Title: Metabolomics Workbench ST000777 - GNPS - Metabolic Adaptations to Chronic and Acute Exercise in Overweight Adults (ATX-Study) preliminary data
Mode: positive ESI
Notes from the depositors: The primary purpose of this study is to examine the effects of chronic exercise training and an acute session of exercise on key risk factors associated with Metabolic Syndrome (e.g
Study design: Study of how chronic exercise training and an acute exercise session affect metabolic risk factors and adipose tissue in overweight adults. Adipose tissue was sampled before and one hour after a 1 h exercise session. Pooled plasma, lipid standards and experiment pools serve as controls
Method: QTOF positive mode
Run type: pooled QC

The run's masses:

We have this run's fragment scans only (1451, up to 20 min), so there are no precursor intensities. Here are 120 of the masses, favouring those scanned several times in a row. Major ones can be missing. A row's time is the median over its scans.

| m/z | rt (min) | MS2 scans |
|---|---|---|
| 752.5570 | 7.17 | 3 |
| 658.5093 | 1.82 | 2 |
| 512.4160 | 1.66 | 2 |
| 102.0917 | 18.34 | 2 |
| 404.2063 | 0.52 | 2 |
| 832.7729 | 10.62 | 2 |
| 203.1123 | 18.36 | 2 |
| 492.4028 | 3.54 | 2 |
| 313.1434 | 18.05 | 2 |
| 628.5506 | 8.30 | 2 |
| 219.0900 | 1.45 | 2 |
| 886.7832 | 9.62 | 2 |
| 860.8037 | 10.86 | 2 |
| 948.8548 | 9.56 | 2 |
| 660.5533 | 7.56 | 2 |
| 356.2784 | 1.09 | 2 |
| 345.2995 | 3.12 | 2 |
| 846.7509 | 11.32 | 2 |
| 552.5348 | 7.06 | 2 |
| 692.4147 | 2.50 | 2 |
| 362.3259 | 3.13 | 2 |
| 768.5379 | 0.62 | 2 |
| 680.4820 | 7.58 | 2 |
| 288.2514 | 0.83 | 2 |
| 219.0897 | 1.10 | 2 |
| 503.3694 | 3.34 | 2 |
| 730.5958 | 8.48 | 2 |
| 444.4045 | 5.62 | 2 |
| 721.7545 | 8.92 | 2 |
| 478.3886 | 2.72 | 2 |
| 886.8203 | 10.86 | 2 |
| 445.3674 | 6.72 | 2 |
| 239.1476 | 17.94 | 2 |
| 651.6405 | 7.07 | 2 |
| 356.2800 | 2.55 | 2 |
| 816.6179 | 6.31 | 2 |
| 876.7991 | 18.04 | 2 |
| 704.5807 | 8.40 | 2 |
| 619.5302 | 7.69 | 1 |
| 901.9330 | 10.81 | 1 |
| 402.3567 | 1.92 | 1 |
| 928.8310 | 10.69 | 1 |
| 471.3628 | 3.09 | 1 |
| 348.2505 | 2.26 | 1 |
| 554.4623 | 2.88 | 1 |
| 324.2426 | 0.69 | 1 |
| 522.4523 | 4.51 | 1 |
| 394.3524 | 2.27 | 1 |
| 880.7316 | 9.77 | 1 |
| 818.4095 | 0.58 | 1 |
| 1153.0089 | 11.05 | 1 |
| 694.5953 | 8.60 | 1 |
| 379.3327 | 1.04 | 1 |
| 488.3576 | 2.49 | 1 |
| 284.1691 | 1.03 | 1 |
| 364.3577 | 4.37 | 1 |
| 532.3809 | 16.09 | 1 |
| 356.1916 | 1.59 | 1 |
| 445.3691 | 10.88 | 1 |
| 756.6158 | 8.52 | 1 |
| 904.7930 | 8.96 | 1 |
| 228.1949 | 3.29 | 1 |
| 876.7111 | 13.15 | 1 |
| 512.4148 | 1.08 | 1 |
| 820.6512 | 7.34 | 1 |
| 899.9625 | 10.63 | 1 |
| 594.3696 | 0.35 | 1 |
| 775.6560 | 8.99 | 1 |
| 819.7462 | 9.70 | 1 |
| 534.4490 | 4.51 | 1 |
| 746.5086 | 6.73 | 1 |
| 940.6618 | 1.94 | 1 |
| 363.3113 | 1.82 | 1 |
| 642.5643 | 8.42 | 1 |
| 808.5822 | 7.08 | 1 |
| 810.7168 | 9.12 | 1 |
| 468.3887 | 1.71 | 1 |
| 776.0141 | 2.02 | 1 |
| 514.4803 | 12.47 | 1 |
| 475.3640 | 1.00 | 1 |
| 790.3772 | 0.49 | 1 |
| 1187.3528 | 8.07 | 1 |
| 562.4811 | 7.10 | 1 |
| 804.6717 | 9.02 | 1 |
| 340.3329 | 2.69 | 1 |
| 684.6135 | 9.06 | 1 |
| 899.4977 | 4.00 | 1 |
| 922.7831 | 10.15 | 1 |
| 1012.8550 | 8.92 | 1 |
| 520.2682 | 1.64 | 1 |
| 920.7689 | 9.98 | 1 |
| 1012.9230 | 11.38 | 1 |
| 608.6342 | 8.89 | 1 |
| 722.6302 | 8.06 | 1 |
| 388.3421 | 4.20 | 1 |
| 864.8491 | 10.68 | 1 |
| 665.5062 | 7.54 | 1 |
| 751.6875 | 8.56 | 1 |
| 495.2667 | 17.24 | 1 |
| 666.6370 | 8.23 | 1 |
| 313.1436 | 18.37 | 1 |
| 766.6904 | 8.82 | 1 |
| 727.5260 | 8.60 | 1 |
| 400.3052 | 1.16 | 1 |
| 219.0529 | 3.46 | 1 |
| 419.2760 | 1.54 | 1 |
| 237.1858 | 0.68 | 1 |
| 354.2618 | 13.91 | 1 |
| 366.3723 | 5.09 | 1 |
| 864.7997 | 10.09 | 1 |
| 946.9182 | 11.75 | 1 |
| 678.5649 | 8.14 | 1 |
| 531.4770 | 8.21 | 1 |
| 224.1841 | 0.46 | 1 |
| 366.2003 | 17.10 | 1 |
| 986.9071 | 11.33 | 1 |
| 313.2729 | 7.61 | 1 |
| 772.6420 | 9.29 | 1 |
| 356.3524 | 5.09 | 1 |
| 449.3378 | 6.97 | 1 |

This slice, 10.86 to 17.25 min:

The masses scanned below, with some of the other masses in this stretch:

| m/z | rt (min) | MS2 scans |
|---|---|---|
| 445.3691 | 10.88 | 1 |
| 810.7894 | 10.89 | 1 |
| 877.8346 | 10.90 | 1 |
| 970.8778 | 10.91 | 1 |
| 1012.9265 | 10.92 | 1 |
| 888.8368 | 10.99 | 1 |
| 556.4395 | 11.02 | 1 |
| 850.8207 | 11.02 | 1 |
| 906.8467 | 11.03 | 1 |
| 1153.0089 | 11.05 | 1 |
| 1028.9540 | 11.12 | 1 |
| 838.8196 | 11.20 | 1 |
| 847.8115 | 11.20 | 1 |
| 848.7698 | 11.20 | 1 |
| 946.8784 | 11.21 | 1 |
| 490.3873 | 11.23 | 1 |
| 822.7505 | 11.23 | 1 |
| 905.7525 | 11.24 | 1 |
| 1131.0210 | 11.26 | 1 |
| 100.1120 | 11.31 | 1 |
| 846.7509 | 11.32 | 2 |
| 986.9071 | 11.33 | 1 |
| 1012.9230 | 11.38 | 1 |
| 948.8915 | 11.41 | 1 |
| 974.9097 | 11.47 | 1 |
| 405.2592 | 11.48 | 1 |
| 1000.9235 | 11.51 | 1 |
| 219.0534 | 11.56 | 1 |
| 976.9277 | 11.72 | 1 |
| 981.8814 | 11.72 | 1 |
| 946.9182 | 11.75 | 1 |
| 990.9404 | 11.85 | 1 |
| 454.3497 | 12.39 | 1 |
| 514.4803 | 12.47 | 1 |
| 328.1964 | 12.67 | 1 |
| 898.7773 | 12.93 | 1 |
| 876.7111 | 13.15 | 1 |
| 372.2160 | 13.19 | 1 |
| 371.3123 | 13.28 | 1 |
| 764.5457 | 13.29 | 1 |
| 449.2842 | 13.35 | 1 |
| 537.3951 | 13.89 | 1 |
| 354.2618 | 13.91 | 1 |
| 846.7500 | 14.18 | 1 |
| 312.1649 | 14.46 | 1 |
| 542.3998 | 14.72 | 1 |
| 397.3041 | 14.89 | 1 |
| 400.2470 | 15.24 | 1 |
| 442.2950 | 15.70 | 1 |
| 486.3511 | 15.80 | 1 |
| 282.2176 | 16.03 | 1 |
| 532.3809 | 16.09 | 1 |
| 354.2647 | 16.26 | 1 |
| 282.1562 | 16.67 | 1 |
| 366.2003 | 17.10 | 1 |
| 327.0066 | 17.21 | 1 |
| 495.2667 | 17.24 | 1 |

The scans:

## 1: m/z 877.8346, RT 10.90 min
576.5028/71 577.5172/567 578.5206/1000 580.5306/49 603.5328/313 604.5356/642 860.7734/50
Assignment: Ion formula probably C55H109N2O5+. Another ion of the same compound would help confirm this.

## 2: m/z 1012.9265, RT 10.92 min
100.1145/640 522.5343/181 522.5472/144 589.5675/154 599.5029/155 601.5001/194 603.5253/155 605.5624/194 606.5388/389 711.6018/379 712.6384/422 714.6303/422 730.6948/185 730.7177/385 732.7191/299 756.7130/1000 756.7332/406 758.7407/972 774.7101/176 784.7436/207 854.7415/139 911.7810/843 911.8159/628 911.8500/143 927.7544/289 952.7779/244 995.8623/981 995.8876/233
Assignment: Ion formula probably C65H122NO6+.

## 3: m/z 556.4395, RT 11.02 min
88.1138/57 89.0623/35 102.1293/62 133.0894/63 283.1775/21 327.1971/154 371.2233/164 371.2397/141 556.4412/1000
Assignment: Ion formula probably C28H62NO9+.

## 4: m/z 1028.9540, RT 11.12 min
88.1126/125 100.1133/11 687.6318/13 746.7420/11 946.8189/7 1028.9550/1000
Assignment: Ion formula probably C66H126NO6+. (p = 0.64).
Peak assignments:
- 687.6318: C45H83O4+
- 746.7420: C49H96NO3+
- 1028.9550: C66H126NO6+ precursor

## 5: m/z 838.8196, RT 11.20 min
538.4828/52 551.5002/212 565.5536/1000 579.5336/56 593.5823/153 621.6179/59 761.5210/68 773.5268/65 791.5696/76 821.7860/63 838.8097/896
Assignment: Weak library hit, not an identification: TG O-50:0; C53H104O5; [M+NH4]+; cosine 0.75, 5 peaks.

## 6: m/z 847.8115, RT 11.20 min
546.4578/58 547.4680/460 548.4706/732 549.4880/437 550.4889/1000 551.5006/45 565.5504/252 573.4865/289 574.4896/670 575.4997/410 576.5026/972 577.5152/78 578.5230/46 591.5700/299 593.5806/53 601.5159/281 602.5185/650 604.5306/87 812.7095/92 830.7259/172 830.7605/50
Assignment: Ion formula C55H107O5+; adduct and structure open. Another ion of the same compound would help confirm this.

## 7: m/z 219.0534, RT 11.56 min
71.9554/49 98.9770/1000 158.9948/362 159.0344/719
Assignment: Likely metal adduct ion. (p = 0.60)

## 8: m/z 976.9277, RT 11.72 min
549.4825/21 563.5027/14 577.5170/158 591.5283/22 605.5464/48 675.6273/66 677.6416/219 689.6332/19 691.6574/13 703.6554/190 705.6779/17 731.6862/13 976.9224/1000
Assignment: [M+NH4]+ of TG 59:1, C62H118O6 (rule-based lipid annotation).
Peak assignments:
- 563.5027: C36H67O4+
- 577.5170: C37H69O4+
- 675.6273: C44H83O4+
- 677.6416: C44H85O4+
- 691.6574: C45H87O4+
- 705.6779: C46H89O4+
- 976.9224: C62H122NO6+ precursor

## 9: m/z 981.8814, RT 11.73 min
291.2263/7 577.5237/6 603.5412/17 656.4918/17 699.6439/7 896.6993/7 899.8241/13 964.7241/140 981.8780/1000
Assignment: Elutes with scan 8, and the two masses fit one molecule, C62H118O6, as [M+NH4]+ there and [M+Na]+ here. The ion is then C62H118NaO6+.

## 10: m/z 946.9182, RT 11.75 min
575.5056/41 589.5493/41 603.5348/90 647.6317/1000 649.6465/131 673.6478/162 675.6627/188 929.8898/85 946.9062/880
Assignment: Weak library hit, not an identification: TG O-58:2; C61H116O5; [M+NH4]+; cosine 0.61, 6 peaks. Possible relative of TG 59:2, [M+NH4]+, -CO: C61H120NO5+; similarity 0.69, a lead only.

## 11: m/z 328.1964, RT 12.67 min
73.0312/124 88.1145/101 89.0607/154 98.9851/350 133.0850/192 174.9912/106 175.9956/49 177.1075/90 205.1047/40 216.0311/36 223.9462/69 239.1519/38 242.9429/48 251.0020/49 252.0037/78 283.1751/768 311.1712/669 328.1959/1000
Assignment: Precursor loses NH3 to 311.1712, CH3NO to 283.1751.

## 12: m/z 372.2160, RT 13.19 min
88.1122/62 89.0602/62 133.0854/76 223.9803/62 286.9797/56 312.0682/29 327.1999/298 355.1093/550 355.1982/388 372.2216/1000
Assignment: Fragments with one fitting formula: 89.0602 C4H9O2+, 88.1122 C5H14N+.

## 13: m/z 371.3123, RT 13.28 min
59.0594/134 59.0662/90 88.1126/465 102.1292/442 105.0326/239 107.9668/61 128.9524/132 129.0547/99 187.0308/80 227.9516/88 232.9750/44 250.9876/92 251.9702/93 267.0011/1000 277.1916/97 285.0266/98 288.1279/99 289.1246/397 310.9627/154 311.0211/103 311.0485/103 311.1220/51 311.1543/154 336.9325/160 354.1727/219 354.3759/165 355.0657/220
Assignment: Fragments with one fitting formula: 129.0547 C6H9O3+, 88.1126 C5H14N+.

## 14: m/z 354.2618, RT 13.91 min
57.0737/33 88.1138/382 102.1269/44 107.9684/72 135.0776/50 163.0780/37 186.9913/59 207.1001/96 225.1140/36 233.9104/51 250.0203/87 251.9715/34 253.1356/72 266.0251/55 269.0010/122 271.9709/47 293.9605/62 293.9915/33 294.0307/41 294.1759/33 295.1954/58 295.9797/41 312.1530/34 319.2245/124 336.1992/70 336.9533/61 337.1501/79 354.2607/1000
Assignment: Precursor loses H2O + NH3 to 319.2245. Fragments with one fitting formula: 102.1269 C6H16N+.

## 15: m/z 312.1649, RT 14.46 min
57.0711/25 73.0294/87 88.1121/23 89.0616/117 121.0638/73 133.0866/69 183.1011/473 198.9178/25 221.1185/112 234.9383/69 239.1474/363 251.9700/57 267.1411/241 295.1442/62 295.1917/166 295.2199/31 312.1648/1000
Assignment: Fragments with one fitting formula: 133.0866 C6H13O3+, 73.0294 C3H5O2+.

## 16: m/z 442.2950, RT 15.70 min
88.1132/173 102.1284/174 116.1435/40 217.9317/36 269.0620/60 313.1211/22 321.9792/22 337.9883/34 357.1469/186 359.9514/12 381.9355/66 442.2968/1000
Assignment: Fragments with one fitting formula: 116.1435 C7H18N+, 102.1284 C6H16N+.

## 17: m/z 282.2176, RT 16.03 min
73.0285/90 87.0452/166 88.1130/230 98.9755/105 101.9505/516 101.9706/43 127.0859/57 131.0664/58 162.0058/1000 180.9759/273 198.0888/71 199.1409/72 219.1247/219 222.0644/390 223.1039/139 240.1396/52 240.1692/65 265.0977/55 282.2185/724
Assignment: Fragments with one fitting formula: 88.1130 C5H14N+, 73.0285 C3H5O2+.

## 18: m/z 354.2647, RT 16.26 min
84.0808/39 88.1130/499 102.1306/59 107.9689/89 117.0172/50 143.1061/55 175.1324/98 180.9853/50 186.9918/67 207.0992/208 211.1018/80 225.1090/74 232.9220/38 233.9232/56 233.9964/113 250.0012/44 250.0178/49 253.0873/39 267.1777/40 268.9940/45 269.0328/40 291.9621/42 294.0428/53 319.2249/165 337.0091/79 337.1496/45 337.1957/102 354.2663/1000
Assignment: Fragments with one fitting formula: 88.1130 C5H14N+, 84.0808 C5H10N+.

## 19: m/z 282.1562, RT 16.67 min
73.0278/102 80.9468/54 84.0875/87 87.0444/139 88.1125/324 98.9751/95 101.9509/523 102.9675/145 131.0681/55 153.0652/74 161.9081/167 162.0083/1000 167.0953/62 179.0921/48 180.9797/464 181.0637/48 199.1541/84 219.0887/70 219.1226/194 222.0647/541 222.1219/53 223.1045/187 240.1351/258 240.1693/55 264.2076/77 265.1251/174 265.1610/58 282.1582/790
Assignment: Fragments with one fitting formula: 88.1125 C5H14N+, 87.0444 C4H7O2+, 73.0278 C3H5O2+.

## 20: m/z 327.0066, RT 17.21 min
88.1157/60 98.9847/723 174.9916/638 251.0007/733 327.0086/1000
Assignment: Ion formula probably C9H19Cl3O4P+.

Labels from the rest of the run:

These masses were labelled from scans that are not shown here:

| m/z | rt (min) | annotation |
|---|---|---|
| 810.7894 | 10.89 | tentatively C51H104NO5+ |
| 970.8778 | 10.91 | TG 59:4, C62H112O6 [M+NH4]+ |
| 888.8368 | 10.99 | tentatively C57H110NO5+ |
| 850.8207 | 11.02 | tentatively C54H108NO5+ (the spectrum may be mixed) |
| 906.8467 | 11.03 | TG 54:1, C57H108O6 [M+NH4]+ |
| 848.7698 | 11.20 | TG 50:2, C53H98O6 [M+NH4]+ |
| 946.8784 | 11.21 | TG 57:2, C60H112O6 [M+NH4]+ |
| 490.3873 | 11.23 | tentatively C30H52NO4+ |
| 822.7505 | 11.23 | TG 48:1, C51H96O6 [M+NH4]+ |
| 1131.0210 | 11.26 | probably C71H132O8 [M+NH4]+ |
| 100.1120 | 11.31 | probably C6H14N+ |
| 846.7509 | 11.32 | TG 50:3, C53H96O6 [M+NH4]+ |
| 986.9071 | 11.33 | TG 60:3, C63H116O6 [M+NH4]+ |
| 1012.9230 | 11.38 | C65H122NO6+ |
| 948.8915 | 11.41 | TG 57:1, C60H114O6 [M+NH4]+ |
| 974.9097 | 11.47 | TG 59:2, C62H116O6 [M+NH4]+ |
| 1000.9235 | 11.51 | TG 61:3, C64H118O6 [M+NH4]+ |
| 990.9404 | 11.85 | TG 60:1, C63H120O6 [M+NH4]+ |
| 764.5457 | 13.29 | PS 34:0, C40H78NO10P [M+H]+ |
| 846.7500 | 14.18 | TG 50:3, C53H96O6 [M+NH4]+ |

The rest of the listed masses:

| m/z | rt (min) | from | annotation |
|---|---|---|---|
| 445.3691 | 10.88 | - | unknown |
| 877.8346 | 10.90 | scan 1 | tentatively C55H109N2O5+ |
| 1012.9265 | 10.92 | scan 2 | tentatively C65H122NO6+ |
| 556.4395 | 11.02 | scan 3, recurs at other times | tentatively C28H62NO9+ (perhaps background, or a peak's tail) |
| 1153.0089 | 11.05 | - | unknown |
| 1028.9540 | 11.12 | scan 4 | tentatively C66H126NO6+ |
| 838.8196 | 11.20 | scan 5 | unknown |
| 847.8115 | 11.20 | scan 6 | probably C55H107O5+ |
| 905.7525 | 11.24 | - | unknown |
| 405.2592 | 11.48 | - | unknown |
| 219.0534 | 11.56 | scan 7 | probably a metal adduct ion |
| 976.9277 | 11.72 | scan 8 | TG 59:1, C62H118O6 [M+NH4]+ |
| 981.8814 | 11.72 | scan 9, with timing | probably [M+Na]+ of the molecule that gives 976.9277 (TG 59:1) |
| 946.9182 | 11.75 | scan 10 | unknown |
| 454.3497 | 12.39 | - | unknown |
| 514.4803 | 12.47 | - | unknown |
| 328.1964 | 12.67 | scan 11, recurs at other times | unknown (perhaps background, or a peak's tail) |
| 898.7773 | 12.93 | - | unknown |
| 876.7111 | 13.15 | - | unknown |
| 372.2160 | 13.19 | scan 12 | unknown |
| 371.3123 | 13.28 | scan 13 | unknown |
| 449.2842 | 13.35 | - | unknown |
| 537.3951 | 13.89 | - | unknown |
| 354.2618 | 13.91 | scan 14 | unknown |
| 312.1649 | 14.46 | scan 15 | unknown |
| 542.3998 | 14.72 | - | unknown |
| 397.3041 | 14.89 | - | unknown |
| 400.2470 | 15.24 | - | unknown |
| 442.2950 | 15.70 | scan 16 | unknown |
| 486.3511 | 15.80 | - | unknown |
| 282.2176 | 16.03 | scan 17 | unknown |
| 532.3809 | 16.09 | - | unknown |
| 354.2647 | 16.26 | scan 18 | unknown |
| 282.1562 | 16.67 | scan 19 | unknown |
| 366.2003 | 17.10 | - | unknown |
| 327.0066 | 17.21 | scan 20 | tentatively C9H19Cl3O4P+ |
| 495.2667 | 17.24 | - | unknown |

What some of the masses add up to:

- At 11.72 min, 2 masses probably come from one molecule, TG 59:1 (C62H118O6): 976.9277 [M+NH4]+ and 981.8814 [M+Na]+.